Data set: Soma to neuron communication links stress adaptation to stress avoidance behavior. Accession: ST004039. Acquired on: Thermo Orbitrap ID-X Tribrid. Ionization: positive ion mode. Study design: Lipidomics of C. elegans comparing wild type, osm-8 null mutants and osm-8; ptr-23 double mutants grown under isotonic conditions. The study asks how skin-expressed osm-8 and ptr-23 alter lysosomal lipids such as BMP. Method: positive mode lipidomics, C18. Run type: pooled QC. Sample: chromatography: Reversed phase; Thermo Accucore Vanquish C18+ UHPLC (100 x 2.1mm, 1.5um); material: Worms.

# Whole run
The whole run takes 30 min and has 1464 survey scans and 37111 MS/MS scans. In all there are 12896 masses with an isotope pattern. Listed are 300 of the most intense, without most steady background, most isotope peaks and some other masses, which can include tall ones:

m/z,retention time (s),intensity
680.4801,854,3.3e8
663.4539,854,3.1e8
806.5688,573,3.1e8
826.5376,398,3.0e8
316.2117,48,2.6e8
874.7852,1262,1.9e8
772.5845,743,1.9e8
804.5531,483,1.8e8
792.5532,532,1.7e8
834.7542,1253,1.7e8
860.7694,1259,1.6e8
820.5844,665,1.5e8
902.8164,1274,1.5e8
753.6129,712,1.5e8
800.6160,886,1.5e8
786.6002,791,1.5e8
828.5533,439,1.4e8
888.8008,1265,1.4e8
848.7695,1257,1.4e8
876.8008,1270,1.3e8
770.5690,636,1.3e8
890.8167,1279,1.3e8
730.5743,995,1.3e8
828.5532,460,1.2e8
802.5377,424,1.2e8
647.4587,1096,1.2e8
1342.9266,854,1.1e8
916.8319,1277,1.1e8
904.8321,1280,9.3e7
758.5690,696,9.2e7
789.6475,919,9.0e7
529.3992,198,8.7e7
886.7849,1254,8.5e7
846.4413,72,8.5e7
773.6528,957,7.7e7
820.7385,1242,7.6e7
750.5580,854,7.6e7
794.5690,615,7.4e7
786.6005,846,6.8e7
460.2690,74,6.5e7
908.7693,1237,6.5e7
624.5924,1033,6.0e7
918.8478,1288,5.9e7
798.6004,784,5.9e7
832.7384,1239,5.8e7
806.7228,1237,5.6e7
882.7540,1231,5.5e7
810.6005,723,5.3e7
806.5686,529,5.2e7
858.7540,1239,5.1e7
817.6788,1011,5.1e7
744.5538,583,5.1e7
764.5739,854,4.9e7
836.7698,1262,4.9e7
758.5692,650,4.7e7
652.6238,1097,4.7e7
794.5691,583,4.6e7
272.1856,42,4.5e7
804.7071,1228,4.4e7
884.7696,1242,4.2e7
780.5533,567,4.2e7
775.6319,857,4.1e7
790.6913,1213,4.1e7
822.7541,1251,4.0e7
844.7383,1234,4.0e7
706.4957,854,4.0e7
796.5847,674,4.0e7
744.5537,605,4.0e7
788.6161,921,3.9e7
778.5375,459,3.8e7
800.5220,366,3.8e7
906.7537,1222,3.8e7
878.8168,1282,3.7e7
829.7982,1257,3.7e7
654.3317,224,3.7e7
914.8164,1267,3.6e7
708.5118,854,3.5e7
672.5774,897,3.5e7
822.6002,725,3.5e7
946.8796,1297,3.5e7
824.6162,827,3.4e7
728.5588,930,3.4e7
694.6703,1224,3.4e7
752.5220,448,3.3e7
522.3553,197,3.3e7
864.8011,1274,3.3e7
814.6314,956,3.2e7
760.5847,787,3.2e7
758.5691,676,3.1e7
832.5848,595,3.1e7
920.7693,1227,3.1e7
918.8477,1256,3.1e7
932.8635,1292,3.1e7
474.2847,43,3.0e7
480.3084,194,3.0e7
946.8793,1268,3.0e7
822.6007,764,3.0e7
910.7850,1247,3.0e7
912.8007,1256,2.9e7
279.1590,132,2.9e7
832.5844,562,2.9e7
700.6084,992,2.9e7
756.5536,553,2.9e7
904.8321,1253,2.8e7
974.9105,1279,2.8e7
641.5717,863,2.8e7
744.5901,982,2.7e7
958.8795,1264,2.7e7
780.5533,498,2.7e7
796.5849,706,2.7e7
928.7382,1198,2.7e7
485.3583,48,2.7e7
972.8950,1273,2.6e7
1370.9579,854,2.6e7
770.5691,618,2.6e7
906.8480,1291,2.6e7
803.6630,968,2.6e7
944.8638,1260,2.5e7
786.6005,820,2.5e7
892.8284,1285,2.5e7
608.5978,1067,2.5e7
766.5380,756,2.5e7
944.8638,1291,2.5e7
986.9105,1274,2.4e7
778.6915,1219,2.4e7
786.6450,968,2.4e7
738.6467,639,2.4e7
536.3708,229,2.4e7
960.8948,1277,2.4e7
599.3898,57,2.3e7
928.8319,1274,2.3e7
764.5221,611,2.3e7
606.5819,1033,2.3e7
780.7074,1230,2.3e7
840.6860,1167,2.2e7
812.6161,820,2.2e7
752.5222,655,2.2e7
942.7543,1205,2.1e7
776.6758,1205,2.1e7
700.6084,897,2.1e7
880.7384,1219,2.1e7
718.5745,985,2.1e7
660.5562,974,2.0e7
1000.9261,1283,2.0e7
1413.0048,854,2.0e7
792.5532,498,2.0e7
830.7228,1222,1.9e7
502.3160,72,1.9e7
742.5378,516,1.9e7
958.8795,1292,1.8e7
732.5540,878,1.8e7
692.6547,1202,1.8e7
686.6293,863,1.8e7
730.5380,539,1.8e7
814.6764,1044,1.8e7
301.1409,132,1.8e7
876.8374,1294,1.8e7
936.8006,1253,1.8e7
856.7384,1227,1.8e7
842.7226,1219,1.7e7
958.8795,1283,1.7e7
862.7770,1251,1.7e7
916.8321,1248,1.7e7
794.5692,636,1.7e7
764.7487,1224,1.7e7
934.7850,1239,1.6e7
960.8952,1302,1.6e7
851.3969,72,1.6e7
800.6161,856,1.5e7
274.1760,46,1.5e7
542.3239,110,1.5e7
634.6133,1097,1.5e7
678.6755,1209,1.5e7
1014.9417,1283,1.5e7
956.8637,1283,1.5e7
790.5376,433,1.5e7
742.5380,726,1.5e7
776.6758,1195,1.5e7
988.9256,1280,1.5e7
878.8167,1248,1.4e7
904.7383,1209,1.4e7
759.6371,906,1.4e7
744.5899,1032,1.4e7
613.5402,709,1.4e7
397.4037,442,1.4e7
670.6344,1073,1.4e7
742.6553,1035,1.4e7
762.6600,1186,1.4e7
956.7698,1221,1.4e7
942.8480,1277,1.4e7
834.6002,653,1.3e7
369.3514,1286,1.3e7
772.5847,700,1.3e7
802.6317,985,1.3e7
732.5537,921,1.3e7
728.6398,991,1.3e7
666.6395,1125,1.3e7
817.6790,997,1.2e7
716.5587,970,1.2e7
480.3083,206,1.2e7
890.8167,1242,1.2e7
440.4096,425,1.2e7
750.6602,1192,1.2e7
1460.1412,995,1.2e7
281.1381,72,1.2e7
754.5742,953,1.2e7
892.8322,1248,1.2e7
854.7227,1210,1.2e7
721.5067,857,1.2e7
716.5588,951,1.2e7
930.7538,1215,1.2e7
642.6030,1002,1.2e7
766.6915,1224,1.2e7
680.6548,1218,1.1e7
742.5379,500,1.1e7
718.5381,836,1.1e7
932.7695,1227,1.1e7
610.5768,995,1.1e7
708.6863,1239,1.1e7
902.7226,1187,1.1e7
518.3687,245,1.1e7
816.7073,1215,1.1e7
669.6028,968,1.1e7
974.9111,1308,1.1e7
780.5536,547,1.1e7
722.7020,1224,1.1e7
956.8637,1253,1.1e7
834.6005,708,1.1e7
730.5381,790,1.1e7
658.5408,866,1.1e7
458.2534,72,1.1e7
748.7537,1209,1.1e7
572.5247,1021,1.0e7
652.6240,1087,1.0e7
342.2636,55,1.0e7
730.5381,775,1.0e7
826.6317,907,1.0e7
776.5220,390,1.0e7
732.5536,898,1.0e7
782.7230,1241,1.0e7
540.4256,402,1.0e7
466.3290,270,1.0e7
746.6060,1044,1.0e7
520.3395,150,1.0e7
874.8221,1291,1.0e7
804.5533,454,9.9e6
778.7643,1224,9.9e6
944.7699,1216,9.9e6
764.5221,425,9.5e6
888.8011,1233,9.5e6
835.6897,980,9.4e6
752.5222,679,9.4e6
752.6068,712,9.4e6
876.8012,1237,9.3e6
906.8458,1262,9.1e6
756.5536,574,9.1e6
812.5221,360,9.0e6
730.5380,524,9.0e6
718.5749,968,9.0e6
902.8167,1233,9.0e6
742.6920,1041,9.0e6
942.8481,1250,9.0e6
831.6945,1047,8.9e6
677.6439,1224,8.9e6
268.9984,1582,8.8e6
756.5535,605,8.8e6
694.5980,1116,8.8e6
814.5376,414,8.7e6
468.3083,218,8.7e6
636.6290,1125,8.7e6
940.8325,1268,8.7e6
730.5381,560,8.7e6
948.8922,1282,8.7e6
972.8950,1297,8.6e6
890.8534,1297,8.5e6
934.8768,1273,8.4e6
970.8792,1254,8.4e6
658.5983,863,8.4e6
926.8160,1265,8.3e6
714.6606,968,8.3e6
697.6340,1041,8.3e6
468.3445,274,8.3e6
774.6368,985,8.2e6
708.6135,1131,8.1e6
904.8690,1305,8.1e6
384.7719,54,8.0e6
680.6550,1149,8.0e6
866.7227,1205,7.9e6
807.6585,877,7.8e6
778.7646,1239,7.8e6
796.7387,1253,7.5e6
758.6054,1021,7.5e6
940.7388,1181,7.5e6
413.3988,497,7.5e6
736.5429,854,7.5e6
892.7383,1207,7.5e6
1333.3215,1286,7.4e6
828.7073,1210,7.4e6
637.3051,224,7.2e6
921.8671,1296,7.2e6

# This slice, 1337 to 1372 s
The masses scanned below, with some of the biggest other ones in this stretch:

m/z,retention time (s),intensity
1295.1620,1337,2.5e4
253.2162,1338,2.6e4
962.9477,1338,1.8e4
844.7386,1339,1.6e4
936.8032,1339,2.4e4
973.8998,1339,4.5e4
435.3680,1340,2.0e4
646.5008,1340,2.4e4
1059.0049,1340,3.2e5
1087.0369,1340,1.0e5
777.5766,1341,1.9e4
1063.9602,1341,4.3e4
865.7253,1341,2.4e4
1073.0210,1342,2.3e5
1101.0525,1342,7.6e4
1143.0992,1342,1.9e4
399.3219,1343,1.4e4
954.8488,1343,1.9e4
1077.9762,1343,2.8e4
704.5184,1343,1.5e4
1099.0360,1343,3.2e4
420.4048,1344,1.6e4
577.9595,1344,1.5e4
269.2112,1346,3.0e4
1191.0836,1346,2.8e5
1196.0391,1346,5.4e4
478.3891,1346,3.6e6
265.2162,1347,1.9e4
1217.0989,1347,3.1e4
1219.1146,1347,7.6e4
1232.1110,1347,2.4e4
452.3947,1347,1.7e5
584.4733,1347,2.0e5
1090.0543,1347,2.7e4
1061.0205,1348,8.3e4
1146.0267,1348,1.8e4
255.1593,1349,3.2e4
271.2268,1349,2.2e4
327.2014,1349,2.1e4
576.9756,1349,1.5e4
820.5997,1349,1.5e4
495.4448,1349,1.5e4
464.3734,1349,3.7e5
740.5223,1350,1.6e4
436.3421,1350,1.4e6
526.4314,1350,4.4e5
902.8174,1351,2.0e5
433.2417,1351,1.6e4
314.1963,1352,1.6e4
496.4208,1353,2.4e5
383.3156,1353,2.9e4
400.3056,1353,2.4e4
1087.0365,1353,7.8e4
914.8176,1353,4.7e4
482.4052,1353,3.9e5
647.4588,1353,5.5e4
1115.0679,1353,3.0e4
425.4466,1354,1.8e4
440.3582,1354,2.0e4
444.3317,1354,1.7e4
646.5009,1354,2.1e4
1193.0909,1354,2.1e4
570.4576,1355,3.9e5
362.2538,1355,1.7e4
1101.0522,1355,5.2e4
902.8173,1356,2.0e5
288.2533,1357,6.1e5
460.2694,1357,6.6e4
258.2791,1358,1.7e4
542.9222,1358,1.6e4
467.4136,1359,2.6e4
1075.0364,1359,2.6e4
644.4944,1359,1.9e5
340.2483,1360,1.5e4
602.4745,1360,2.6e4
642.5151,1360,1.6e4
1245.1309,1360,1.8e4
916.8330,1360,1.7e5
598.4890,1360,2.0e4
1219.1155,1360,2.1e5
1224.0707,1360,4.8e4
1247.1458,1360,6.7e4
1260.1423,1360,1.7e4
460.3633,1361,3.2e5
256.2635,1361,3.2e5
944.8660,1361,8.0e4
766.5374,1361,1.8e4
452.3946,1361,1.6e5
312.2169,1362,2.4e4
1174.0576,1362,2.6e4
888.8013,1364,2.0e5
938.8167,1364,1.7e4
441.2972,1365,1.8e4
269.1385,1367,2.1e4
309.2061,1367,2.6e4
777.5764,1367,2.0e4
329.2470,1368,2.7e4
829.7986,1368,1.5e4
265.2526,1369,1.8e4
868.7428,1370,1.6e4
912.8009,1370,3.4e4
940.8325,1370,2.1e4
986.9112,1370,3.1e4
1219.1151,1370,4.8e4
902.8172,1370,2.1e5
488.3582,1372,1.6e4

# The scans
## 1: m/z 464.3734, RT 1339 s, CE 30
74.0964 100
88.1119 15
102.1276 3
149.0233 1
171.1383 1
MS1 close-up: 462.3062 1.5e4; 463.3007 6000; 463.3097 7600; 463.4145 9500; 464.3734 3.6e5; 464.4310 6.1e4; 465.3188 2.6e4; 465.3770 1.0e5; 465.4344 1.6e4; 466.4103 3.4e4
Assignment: Best ion formula, uncertain: C28H50NO4+. Estimated probability 0.75.
Peaks: m/z 88.1119 C5H14N+; m/z 74.0964 C4H12N+

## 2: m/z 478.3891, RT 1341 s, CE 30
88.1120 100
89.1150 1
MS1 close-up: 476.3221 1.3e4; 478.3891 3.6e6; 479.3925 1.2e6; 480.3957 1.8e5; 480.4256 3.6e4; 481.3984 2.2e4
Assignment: Composition C29H52NO4+; not identified further. Estimated probability 0.91. Likely class: Steroids and steroid derivatives. This scan alone may not settle the call.
Peaks: m/z 88.1120 C5H14N+

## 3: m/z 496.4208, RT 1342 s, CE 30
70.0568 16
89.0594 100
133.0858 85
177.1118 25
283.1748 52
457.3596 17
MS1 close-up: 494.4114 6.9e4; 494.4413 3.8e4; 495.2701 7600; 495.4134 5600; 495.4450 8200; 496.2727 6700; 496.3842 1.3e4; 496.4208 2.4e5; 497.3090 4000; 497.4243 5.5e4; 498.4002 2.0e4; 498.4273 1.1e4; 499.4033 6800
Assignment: C26H58NO7+; most likely C26H54O7 as [M+NH4]+. No structure assigned. Estimated probability 0.90.
Peaks: m/z 283.1748 C12H27O7+

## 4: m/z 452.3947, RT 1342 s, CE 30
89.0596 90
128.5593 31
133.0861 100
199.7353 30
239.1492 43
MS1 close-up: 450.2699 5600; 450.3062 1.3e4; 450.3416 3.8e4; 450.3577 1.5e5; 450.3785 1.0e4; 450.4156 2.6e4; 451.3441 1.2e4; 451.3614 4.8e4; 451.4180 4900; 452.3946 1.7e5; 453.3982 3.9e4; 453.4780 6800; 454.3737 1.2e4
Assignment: [M+NH4]+ of C24H50O6; probably CCCCCCCCCCCCCCOCCOCCOCCOCCOCCO or a near isomer. Estimated probability 0.74.
Peaks: m/z 239.1492 C10H23O6+

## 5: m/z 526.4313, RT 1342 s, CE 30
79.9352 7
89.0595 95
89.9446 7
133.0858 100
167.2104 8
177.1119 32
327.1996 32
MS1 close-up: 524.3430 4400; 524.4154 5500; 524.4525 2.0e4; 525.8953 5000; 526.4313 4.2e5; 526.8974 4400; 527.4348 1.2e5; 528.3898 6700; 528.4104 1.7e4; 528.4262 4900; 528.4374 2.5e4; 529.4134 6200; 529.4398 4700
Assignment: C27H60NO8+; most likely C27H56O8 as [M+NH4]+. No structure assigned. Estimated probability 0.98. Likely class: Organooxygen compounds.
Candidates for C27H56O8 [M+NH4]+, with the chance of each: CCCCCCCCCCCCCOCCOCCOCCOCCOCCOCCOCCO, p=0.19; CCCCCCCCCCCC(C)OCCOCCOCCOCCOCCOCCOCCO (in silico), p=0.10; other, p=0.71

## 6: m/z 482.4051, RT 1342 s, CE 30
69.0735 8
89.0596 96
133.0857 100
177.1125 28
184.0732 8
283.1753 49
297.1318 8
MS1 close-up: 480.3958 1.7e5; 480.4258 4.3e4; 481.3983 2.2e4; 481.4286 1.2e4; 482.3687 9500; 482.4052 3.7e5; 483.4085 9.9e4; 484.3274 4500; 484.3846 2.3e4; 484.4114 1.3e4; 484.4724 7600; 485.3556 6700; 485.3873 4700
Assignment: C25H56NO7+; most likely C25H52O7 as [M+NH4]+. No structure assigned. Estimated probability 0.93.
Peaks: m/z 283.1753 C12H27O7+
Candidates for C25H52O7 [M+NH4]+, with the chance of each: CCCCCCCCCCCCCOCCOCCOCCOCCOCCOCCO, p=0.28; CCCCCCCCCCCC(C)OCCOCCOCCOCCOCCOCCO (in silico), p=0.06; other, p=0.66

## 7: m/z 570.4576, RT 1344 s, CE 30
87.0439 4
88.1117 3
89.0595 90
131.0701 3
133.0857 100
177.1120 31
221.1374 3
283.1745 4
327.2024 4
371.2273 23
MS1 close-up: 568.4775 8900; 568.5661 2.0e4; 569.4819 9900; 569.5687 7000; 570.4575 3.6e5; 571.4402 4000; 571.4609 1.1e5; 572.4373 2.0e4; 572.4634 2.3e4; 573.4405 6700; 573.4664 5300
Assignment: C29H64NO9+; most likely C29H60O9 as [M+NH4]+. No structure assigned. Estimated probability 0.96. Likely class: Organooxygen compounds.
Peaks: m/z 371.2273 C16H35O9+; m/z 177.1120 C8H17O4+; m/z 133.0857 C6H13O3+; m/z 89.0595 C4H9O2+; m/z 87.0439 C4H7O2+
Candidates for C29H60O9 [M+NH4]+, with the chance of each: CCCCCCCCCCCC(C)OCCOCCOCCOCCOCCOCCOCCOCCO, p=0.26; CCCCCCCCCCCCCOCCOCCOCCOCCOCCOCCOCCOCCO, p=0.14; CCCCCCCCCCC(CC)OCCOCCOCCOCCOCCOCCOCCOCCO (in silico), p=0.04; CCCCCCC(CCCCCC)OCCOCCOCCOCCOCCOCCOCCOCCO (in silico), p=0.03; other, p=0.53

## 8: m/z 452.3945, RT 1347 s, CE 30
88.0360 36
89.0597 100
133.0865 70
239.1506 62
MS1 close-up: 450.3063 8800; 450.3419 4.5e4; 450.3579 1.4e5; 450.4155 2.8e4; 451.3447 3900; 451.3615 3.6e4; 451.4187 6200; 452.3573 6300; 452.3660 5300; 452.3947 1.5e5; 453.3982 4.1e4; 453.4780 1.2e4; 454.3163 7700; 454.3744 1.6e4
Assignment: C24H54NO6+; most likely C24H50O6 as [M+NH4]+. No structure assigned. Estimated probability 0.71.
Candidates for C24H50O6 [M+NH4]+, with the chance of each: CCCCCCCCCCCCCCOCCOCCOCCOCCOCCO, p=0.26; other, p=0.74

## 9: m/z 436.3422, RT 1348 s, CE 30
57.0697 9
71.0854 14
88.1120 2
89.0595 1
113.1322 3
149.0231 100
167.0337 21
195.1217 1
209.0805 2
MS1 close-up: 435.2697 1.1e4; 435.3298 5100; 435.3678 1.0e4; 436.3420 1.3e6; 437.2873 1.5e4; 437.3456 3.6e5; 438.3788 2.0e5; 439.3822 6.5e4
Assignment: C26H46NO4+; most likely C26H42O4 as [M+NH4]+. No structure assigned. Estimated probability 0.93. Likely class: Benzene and substituted derivatives.
Peaks: m/z 167.0337 C8H7O4+; m/z 149.0231 C8H5O3+; m/z 71.0854 C5H11+; m/z 57.0697 C4H9+
Candidates for C26H42O4 [M+NH4]+, with the chance of each: Dinonyl phthalate, CCCCCCCCCOC(=O)c1ccccc1C(=O)OCCCCCCCCC, p=0.11; Octyl decyl phthalate, CCCCCCCCCCOC(=O)c1ccccc1C(=O)OCCCCCCCC, p=0.05; 1-O-heptyl 2-O-undecyl benzene-1,2-dicarboxylate, CCCCCCCCCCCOC(=O)c1ccccc1C(=O)OCCCCCCC, p=0.04; bis(2-ethylheptyl) benzene-1,2-dicarboxylate, CCCCCC(CC)COC(=O)c1ccccc1C(=O)OCC(CC)CCCCC, p=0.03; other, p=0.77

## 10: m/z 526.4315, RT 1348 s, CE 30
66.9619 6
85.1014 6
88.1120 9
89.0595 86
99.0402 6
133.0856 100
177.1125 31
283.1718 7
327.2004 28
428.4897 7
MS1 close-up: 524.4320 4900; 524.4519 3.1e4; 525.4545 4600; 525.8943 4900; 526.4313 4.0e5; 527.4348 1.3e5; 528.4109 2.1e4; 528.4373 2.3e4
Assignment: C27H60NO8+; most likely C27H56O8 as [M+NH4]+. No structure assigned. Estimated probability 0.98.
Peaks: m/z 327.2004 C14H31O8+; m/z 85.1014 C6H13+
Candidates for C27H56O8 [M+NH4]+, with the chance of each: CCCCCCCCCCCCCOCCOCCOCCOCCOCCOCCOCCO, p=0.19; CCCCCCCCCCCC(C)OCCOCCOCCOCCOCCOCCOCCO (in silico), p=0.10; other, p=0.71

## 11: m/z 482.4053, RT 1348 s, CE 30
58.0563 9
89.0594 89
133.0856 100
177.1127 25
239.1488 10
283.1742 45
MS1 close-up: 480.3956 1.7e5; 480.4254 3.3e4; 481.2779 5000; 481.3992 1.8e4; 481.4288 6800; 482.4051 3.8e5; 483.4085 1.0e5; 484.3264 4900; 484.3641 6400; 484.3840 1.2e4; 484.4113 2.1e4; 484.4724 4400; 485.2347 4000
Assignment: C25H56NO7+; most likely C25H52O7 as [M+NH4]+. No structure assigned. Estimated probability 0.89.
Peaks: m/z 283.1742 C12H27O7+; m/z 239.1488 C10H23O6+
Candidates for C25H52O7 [M+NH4]+, with the chance of each: CCCCCCCCCCCCCOCCOCCOCCOCCOCCOCCO, p=0.27; CCCCCCCCCCCC(C)OCCOCCOCCOCCOCCOCCO (in silico), p=0.08; other, p=0.65

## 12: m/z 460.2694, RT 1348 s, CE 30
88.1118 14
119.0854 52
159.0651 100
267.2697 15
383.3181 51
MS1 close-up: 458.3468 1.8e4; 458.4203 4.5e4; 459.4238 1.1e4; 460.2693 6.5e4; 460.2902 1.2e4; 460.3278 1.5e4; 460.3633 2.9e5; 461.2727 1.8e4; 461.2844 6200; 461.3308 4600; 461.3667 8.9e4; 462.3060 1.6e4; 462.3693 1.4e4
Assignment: By mass alone: 159.0651 C7H11O4+, 119.0854 C9H11+, 88.1118 C5H14N+. No formula scored well. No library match. The spectrum may be mixed.

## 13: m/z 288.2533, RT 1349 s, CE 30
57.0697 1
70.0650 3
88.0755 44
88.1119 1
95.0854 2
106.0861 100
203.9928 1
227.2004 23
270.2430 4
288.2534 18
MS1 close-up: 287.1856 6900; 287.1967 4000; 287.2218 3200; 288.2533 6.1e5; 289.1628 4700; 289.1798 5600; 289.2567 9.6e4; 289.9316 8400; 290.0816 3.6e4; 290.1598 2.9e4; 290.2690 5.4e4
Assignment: Lauryl diethanolamide, C16H33NO3, [M+H]+, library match (level 2). SMILES CCCCCCCCCCCC(=O)N(CCO)CCO The spectrum does not place double bonds or branches.
Peaks: m/z 288.2534 C16H34NO3+ precursor; m/z 270.2430 C16H32NO2+ (loss of H2O); m/z 227.2004 C14H27O2+ (loss of C2H7NO); m/z 106.0861 C4H12NO2+; m/z 88.0755 C4H10NO+; m/z 70.0650 C4H8N+

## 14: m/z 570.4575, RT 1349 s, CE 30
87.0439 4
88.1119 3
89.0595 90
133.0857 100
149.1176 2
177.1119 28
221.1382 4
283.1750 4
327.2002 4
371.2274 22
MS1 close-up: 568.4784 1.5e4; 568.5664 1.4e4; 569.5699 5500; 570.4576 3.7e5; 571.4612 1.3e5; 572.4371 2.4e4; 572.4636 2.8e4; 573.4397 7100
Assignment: C29H64NO9+; most likely C29H60O9 as [M+NH4]+. No structure assigned. Estimated probability 0.96. Likely class: Organooxygen compounds.
Peaks: m/z 371.2274 C16H35O9+; m/z 221.1382 C10H21O5+; m/z 177.1119 C8H17O4+; m/z 133.0857 C6H13O3+; m/z 89.0595 C4H9O2+; m/z 87.0439 C4H7O2+
Candidates for C29H60O9 [M+NH4]+, with the chance of each: CCCCCCCCCCCC(C)OCCOCCOCCOCCOCCOCCOCCOCCO, p=0.26; CCCCCCCCCCCCCOCCOCCOCCOCCOCCOCCOCCOCCO, p=0.14; CCCCCCCCCCC(CC)OCCOCCOCCOCCOCCOCCOCCOCCO (in silico), p=0.04; CCCCCCC(CCCCCC)OCCOCCOCCOCCOCCOCCOCCOCCO (in silico), p=0.03; other, p=0.53

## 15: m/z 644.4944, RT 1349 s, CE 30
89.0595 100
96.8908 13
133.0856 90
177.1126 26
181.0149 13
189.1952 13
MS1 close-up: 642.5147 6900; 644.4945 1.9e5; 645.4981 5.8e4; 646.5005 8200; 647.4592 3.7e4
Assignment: C32H70NO11+; most likely C32H66O11 as [M+NH4]+. No structure assigned. Estimated probability 0.86. Likely class: Organooxygen compounds.
Peaks: m/z 177.1126 C8H17O4+; m/z 133.0856 C6H13O3+; m/z 89.0595 C4H9O2+
Candidates for C32H66O11 [M+NH4]+, with the chance of each: CCCCCCCCCCCCOCCOCCOCCOCCOCCOCCOCCOCCOCCOCCO, p=0.37; CC(C)CC(C)CC(CC(C)C)OCCOCCOCCOCCOCCOCCOCCOCCOCCOCCO, p=0.06; CCCCCCCCCCC(C)OCCOCCOCCOCCOCCOCCOCCOCCOCCOCCO (in silico), p=0.04; other, p=0.53

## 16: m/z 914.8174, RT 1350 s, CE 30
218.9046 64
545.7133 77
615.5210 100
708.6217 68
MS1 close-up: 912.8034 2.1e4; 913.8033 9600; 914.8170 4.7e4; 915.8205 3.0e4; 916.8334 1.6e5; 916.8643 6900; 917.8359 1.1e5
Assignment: Best ion formula, uncertain: C58H108NO6+.

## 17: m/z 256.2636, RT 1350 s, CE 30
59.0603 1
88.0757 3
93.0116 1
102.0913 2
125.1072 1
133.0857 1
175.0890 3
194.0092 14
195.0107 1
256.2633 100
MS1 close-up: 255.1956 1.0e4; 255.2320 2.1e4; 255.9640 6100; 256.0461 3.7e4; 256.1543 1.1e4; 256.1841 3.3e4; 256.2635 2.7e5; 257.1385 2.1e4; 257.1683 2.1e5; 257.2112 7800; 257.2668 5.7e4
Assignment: Best ion formula, uncertain: C16H34NO+.

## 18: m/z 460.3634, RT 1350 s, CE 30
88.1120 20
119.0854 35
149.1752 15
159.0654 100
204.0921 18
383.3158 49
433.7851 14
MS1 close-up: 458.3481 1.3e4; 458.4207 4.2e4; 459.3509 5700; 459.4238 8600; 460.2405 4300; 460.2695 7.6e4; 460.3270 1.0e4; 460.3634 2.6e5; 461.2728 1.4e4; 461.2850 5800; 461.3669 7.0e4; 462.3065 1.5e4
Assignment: Composition C25H50NO6+; not identified further. Estimated probability 0.96.
Peaks: m/z 383.3158 C23H43O4+ (loss of C2H7NO2); m/z 159.0654 C7H11O4+; m/z 119.0854 C9H11+

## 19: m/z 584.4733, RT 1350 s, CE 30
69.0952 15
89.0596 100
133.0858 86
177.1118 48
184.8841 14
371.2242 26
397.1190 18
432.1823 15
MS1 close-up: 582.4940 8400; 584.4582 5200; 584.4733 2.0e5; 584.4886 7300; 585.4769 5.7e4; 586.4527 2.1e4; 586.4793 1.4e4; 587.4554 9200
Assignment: Tentatively CCCCCCCCCCCCCCOCCOCCOCCOCCOCCOCCOCCOCCO or a related isomer (C30H62O9, [M+NH4]+). Estimated probability 0.59.
Peaks: m/z 177.1118 C8H17O4+; m/z 133.0858 C6H13O3+; m/z 89.0596 C4H9O2+

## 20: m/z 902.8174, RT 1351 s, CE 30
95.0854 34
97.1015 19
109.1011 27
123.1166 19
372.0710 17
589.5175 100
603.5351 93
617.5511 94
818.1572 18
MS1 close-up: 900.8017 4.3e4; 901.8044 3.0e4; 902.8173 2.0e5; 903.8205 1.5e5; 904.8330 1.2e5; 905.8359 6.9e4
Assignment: [M+NH4]+ of TG 54:3, C57H104O6 (rule-based lipid annotation). Only the total of carbons and double bonds is known.
Peaks: m/z 617.5511 C40H73O4+; m/z 603.5351 C39H71O4+; m/z 589.5175 C38H69O4+; m/z 123.1166 C9H15+; m/z 109.1011 C8H13+; m/z 97.1015 C7H13+; m/z 95.0854 C7H11+

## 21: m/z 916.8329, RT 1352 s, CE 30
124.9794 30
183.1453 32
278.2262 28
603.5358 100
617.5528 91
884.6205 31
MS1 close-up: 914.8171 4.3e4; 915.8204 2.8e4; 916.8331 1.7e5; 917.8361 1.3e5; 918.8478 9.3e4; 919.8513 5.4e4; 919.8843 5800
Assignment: [M+NH4]+ of TG 55:3, C58H106O6 (rule-based lipid annotation). Sum composition; the individual chains are not resolved.

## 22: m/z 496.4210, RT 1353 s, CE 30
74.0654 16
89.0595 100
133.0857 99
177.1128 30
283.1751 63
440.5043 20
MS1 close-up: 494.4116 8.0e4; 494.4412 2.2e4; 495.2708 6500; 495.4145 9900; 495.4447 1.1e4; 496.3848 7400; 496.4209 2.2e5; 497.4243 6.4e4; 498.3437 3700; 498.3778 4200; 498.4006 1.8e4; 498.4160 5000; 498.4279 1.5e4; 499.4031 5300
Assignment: C26H58NO7+; most likely C26H54O7 as [M+NH4]+. No structure assigned. Estimated probability 0.90.
Peaks: m/z 283.1751 C12H27O7+

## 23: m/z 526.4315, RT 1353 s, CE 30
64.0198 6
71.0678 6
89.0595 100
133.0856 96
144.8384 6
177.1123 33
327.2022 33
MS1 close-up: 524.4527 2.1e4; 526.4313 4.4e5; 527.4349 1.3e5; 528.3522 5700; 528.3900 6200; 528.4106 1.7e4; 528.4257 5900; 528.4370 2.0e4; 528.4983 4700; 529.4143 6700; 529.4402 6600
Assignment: C27H60NO8+; most likely C27H56O8 as [M+NH4]+. No structure assigned. Estimated probability 0.98.
Candidates for C27H56O8 [M+NH4]+, with the chance of each: CCCCCCCCCCCCCOCCOCCOCCOCCOCCOCCOCCO, p=0.19; CCCCCCCCCCCC(C)OCCOCCOCCOCCOCCOCCOCCO (in silico), p=0.10; other, p=0.71

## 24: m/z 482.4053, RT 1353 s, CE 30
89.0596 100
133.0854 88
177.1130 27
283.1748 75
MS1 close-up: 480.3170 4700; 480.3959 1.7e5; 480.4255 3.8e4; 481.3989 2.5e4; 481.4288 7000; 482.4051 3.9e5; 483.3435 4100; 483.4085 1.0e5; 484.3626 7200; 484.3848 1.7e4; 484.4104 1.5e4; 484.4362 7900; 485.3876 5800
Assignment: C25H56NO7+; most likely C25H52O7 as [M+NH4]+. No structure assigned. Estimated probability 0.93. Likely class: Organooxygen compounds.
Peaks: m/z 283.1748 C12H27O7+
Candidates for C25H52O7 [M+NH4]+, with the chance of each: CCCCCCCCCCCCCOCCOCCOCCOCCOCCOCCO, p=0.28; CCCCCCCCCCCC(C)OCCOCCOCCOCCOCCOCCO (in silico), p=0.06; other, p=0.66

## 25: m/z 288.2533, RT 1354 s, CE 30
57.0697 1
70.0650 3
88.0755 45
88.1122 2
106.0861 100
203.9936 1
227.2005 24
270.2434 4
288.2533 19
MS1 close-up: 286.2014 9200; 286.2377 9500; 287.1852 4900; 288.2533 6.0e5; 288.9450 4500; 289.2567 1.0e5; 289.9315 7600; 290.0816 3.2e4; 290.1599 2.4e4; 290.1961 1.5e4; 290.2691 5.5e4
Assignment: [M+H]+, C16H33NO3, CCCCCCCCCCCC(=O)N(CCO)CCO, Lauryl diethanolamide [level 2] The spectrum does not place double bonds or branches.
Peaks: m/z 288.2533 C16H34NO3+ precursor; m/z 227.2005 C14H27O2+ (loss of C2H7NO); m/z 106.0861 C4H12NO2+; m/z 88.0755 C4H10NO+; m/z 70.0650 C4H8N+

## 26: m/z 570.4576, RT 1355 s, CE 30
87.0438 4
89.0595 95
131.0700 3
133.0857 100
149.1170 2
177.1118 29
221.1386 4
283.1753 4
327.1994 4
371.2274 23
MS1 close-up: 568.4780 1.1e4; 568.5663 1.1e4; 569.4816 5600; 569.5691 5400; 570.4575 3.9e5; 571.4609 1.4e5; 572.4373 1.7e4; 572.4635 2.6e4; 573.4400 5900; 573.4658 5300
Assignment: C29H64NO9+; most likely C29H60O9 as [M+NH4]+. No structure assigned. Estimated probability 0.96. Likely class: Organooxygen compounds.
Peaks: m/z 371.2274 C16H35O9+; m/z 221.1386 C10H21O5+; m/z 177.1118 C8H17O4+; m/z 133.0857 C6H13O3+; m/z 89.0595 C4H9O2+; m/z 87.0438 C4H7O2+
Candidates for C29H60O9 [M+NH4]+, with the chance of each: CCCCCCCCCCCC(C)OCCOCCOCCOCCOCCOCCOCCOCCO, p=0.26; CCCCCCCCCCCCCOCCOCCOCCOCCOCCOCCOCCOCCO, p=0.14; CCCCCCCCCCC(CC)OCCOCCOCCOCCOCCOCCOCCOCCO (in silico), p=0.04; CCCCCCC(CCCCCC)OCCOCCOCCOCCOCCOCCOCCOCCO (in silico), p=0.03; other, p=0.53

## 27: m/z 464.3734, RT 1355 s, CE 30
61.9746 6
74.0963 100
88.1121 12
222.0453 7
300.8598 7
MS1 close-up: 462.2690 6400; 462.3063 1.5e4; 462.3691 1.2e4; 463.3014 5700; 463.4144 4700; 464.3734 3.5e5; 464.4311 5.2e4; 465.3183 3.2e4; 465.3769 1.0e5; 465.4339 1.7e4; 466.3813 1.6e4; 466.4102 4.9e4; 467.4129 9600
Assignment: Composition C28H50NO4+; not identified further. Estimated probability 0.91.
Peaks: m/z 88.1121 C5H14N+; m/z 74.0963 C4H12N+

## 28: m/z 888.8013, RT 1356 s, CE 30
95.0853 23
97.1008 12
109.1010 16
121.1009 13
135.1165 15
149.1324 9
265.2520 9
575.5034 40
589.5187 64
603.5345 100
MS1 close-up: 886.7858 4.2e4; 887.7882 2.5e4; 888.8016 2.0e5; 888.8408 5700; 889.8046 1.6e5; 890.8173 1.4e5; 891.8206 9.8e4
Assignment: triacylglycerol; TG 53:3; C56H102O6; [M+NH4]+.
Peaks: m/z 603.5345 C39H71O4+; m/z 589.5187 C38H69O4+; m/z 575.5034 C37H67O4+; m/z 265.2520 C18H33O+; m/z 149.1324 C11H17+; m/z 135.1165 C10H15+; m/z 121.1009 C9H13+; m/z 109.1010 C8H13+; m/z 97.1008 C7H13+; m/z 95.0853 C7H11+

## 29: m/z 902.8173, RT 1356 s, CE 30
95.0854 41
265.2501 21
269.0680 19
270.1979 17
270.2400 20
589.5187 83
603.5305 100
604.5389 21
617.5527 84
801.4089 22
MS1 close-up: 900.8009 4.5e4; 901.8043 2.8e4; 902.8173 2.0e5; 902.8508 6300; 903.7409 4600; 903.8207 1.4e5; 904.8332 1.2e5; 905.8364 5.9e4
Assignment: Lipid: TG 54:3 (C57H104O6, [M+NH4]+).
Peaks: m/z 589.5187 C38H69O4+; m/z 270.1979 C19H26O+•; m/z 95.0854 C7H11+

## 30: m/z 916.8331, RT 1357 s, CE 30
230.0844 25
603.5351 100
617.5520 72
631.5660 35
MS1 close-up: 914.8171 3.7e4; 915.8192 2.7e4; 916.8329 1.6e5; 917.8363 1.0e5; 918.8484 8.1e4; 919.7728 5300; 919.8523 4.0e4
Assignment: Best ion formula, uncertain: C58H110NO6+.
Peaks: m/z 631.5660 C41H75O4+; m/z 603.5351 C39H71O4+

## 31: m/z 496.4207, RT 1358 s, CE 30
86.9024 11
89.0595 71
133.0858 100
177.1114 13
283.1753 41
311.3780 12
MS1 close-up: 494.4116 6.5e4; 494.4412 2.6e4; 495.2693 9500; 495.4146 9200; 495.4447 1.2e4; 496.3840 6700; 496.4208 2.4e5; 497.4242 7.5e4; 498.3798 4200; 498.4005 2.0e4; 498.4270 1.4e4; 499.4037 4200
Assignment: C26H58NO7+; most likely C26H54O7 as [M+NH4]+. No structure assigned. Estimated probability 0.90.
Peaks: m/z 283.1753 C12H27O7+

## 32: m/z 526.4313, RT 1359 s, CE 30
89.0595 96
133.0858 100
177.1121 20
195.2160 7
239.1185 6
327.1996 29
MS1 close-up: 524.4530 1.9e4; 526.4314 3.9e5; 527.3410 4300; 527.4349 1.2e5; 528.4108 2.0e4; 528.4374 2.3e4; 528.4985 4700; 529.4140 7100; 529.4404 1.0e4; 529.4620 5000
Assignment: C27H60NO8+; most likely C27H56O8 as [M+NH4]+. No structure assigned. Estimated probability 0.98.
Candidates for C27H56O8 [M+NH4]+, with the chance of each: CCCCCCCCCCCCCOCCOCCOCCOCCOCCOCCOCCO, p=0.19; CCCCCCCCCCCC(C)OCCOCCOCCOCCOCCOCCOCCO (in silico), p=0.10; other, p=0.71

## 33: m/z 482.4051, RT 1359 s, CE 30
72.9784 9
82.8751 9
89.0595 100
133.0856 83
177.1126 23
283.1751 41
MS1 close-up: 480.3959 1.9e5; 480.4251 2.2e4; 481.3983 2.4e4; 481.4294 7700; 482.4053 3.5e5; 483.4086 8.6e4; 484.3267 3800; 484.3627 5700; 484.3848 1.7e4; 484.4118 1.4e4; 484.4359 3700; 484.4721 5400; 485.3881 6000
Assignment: C25H56NO7+; most likely C25H52O7 as [M+NH4]+. No structure assigned. Estimated probability 0.93. Likely class: Organooxygen compounds.
Peaks: m/z 283.1751 C12H27O7+
Candidates for C25H52O7 [M+NH4]+, with the chance of each: CCCCCCCCCCCCCOCCOCCOCCOCCOCCOCCO, p=0.28; CCCCCCCCCCCC(C)OCCOCCOCCOCCOCCOCCO (in silico), p=0.06; other, p=0.66

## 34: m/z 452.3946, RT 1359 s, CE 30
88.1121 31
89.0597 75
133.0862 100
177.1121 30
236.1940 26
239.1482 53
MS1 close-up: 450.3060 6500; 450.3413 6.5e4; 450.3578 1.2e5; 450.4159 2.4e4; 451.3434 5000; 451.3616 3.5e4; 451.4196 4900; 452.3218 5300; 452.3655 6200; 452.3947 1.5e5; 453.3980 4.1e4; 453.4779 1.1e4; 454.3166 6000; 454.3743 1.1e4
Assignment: Composition C24H54NO6+; not identified further. Estimated probability 0.99. Likely class: Organooxygen compounds.
Peaks: m/z 239.1482 C10H23O6+

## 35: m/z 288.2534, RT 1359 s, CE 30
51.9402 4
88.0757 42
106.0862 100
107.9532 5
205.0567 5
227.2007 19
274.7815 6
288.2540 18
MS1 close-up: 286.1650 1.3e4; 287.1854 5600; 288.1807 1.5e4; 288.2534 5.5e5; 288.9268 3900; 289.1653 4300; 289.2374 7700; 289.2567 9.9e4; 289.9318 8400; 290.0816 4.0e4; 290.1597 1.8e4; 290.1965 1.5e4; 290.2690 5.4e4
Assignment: [M+H]+ of C16H33NO3: Lauryl diethanolamide, CCCCCCCCCCCC(=O)N(CCO)CCO, or an isomer much like it. Estimated probability 0.98.
Peaks: m/z 288.2540 C16H34NO3+ precursor; m/z 227.2007 C14H27O2+ (loss of C2H7NO); m/z 106.0862 C4H12NO2+; m/z 88.0757 C4H10NO+
Candidates for C16H33NO3 [M+H]+, with the chance of each: Lauryl diethanolamide, CCCCCCCCCCCC(=O)N(CCO)CCO, p=0.16; other, p=0.84

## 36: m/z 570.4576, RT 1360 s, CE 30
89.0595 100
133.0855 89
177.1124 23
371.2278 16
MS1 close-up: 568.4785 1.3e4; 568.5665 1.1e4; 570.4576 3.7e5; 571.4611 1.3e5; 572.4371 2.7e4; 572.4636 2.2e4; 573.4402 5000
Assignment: C29H64NO9+; most likely C29H60O9 as [M+NH4]+. No structure assigned. Estimated probability 0.96.
Peaks: m/z 371.2278 C16H35O9+; m/z 177.1124 C8H17O4+; m/z 133.0855 C6H13O3+; m/z 89.0595 C4H9O2+
Candidates for C29H60O9 [M+NH4]+, with the chance of each: CCCCCCCCCCCC(C)OCCOCCOCCOCCOCCOCCOCCOCCO, p=0.26; CCCCCCCCCCCCCOCCOCCOCCOCCOCCOCCOCCOCCO, p=0.14; CCCCCCCCCCC(CC)OCCOCCOCCOCCOCCOCCOCCOCCO (in silico), p=0.04; CCCCCCC(CCCCCC)OCCOCCOCCOCCOCCOCCOCCOCCO (in silico), p=0.03; other, p=0.53

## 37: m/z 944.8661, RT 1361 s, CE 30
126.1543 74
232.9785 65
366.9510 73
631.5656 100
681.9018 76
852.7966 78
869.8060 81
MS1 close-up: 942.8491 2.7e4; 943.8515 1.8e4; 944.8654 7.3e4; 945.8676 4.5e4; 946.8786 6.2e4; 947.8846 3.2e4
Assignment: [M+NH4]+ of TG 57:3, C60H110O6 (rule-based lipid annotation).
Peaks: m/z 631.5656 C41H75O4+

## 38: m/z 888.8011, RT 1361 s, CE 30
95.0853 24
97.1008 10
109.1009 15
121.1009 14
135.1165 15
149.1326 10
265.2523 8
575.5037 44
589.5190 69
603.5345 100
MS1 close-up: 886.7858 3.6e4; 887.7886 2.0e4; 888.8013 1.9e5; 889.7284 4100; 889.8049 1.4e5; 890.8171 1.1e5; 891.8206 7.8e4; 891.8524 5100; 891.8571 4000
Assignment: Level 3: TG 53:3 | C56H102O6 | [M+NH4]+. Only the total of carbons and double bonds is known.
Peaks: m/z 603.5345 C39H71O4+; m/z 589.5190 C38H69O4+; m/z 575.5037 C37H67O4+; m/z 265.2523 C18H33O+; m/z 149.1326 C11H17+; m/z 135.1165 C10H15+; m/z 121.1009 C9H13+; m/z 109.1009 C8H13+; m/z 97.1008 C7H13+; m/z 95.0853 C7H11+

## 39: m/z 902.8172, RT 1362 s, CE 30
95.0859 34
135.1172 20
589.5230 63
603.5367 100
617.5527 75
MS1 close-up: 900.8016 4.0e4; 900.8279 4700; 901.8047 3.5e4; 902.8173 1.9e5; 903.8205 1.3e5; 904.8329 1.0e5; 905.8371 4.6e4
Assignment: Level 3: TG 54:3 | C57H104O6 | [M+NH4]+.
Peaks: m/z 135.1172 C10H15+; m/z 95.0859 C7H11+

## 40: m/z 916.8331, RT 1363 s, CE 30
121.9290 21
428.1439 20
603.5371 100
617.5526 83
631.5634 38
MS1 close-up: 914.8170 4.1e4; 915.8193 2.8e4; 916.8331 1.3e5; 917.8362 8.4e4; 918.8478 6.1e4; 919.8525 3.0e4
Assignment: Lipid: TG 55:3 (C58H106O6, [M+NH4]+). Only the total of carbons and double bonds is known.
Peaks: m/z 631.5634 C41H75O4+

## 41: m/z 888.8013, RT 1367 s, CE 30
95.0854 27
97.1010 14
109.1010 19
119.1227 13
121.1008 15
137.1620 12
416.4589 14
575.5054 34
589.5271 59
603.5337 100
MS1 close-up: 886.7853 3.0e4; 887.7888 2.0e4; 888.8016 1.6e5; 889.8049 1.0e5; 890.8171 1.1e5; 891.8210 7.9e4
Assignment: Composition C56H106NO6+; not identified further. Estimated probability 0.99. Likely class: Glycerolipids.
Peaks: m/z 603.5337 C39H71O4+; m/z 121.1008 C9H13+; m/z 109.1010 C8H13+; m/z 97.1010 C7H13+; m/z 95.0854 C7H11+

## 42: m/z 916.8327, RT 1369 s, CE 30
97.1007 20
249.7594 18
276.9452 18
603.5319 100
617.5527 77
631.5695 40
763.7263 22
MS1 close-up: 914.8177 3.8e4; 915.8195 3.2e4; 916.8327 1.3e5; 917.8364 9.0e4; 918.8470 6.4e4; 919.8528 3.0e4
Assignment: Lipid: TG 55:3 (C58H106O6, [M+NH4]+).
Peaks: m/z 97.1007 C7H13+

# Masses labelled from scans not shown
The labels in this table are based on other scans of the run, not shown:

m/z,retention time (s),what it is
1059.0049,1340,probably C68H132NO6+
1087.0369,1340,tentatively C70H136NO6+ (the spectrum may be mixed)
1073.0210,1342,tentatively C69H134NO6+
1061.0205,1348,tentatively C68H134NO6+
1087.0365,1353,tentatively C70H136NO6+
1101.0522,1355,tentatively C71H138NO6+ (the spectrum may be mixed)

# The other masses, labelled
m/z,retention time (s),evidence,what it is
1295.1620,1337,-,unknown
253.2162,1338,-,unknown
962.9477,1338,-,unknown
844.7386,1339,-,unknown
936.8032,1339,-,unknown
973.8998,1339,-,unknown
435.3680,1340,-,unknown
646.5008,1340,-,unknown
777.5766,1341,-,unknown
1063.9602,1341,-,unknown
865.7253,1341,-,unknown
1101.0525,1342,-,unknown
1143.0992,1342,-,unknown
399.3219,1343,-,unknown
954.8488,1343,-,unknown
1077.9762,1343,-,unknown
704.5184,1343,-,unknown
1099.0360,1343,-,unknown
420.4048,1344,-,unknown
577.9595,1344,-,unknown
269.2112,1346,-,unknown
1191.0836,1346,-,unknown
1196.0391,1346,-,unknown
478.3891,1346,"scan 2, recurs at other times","probably C29H52NO4+ (perhaps background, or a peak's tail)"
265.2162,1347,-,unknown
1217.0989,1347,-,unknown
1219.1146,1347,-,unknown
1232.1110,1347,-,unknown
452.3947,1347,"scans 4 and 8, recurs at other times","likely CCCCCCCCCCCCCCOCCOCCOCCOCCOCCO or an isomer, C24H50O6 [M+NH4]+, usually a lab contaminant (perhaps background, or a peak's tail)"
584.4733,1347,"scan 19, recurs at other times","tentatively CCCCCCCCCCCCCCOCCOCCOCCOCCOCCOCCOCCOCCO or an isomer, C30H62O9 [M+NH4]+, usually a lab contaminant (perhaps background, or a peak's tail)"
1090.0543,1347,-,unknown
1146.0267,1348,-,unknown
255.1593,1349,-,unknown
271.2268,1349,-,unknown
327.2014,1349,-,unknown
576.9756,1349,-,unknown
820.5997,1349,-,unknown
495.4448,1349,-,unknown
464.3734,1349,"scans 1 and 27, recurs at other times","tentatively C28H50NO4+ (perhaps background, or a peak's tail)"
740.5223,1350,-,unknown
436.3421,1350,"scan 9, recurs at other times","probably C26H42O4 [M+NH4]+ (perhaps background, or a peak's tail)"
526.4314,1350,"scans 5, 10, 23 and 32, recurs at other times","probably C27H56O8 [M+NH4]+ (perhaps background, or a peak's tail)"
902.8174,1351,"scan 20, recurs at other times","TG 54:3, C57H104O6 [M+NH4]+ (perhaps background, or a peak's tail)"
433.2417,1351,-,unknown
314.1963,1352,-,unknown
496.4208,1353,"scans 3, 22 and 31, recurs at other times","probably C26H54O7 [M+NH4]+ (perhaps background, or a peak's tail)"
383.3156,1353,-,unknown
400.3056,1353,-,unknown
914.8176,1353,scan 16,tentatively C58H108NO6+
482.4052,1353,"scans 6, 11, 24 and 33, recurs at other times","probably C25H52O7 [M+NH4]+ (perhaps background, or a peak's tail)"
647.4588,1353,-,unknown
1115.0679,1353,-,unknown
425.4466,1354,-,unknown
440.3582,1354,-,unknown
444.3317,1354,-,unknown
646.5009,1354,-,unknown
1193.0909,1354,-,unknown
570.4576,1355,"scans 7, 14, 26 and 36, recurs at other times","probably C29H60O9 [M+NH4]+ (perhaps background, or a peak's tail)"
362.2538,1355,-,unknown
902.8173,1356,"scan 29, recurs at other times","TG 54:3, C57H104O6 [M+NH4]+ (perhaps background, or a peak's tail)"
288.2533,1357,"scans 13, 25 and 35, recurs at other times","putatively Lauryl diethanolamide or an isomer, C16H33NO3 [M+H]+, usually a lab contaminant (perhaps background, or a peak's tail)"
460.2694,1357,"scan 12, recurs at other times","unknown (perhaps background, or a peak's tail)"
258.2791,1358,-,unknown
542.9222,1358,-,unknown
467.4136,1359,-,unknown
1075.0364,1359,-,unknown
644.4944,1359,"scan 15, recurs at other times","probably C32H66O11 [M+NH4]+ (perhaps background, or a peak's tail)"
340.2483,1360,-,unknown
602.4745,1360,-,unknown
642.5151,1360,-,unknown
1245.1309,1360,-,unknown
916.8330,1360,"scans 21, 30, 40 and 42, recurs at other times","TG 55:3, C58H106O6 [M+NH4]+ (perhaps background, or a peak's tail)"
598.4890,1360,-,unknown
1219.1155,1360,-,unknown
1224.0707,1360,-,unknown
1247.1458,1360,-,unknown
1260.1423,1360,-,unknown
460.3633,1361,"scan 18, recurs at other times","C25H50NO6+ (perhaps background, or a peak's tail)"
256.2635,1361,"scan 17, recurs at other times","tentatively C16H34NO+ (perhaps background, or a peak's tail)"
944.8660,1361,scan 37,"TG 57:3, C60H110O6 [M+NH4]+"
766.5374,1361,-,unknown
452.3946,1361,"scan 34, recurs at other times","C24H54NO6+ (perhaps background, or a peak's tail)"
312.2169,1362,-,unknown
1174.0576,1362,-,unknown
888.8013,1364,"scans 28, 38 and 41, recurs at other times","TG 53:3, C56H102O6 [M+NH4]+ (perhaps background, or a peak's tail)"
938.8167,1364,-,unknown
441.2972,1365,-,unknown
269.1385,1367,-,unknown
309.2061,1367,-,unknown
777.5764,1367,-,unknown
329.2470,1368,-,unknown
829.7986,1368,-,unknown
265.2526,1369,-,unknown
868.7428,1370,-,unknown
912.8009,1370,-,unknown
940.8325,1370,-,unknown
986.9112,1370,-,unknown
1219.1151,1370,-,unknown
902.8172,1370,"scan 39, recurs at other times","TG 54:3, C57H104O6 [M+NH4]+ (perhaps background, or a peak's tail)"
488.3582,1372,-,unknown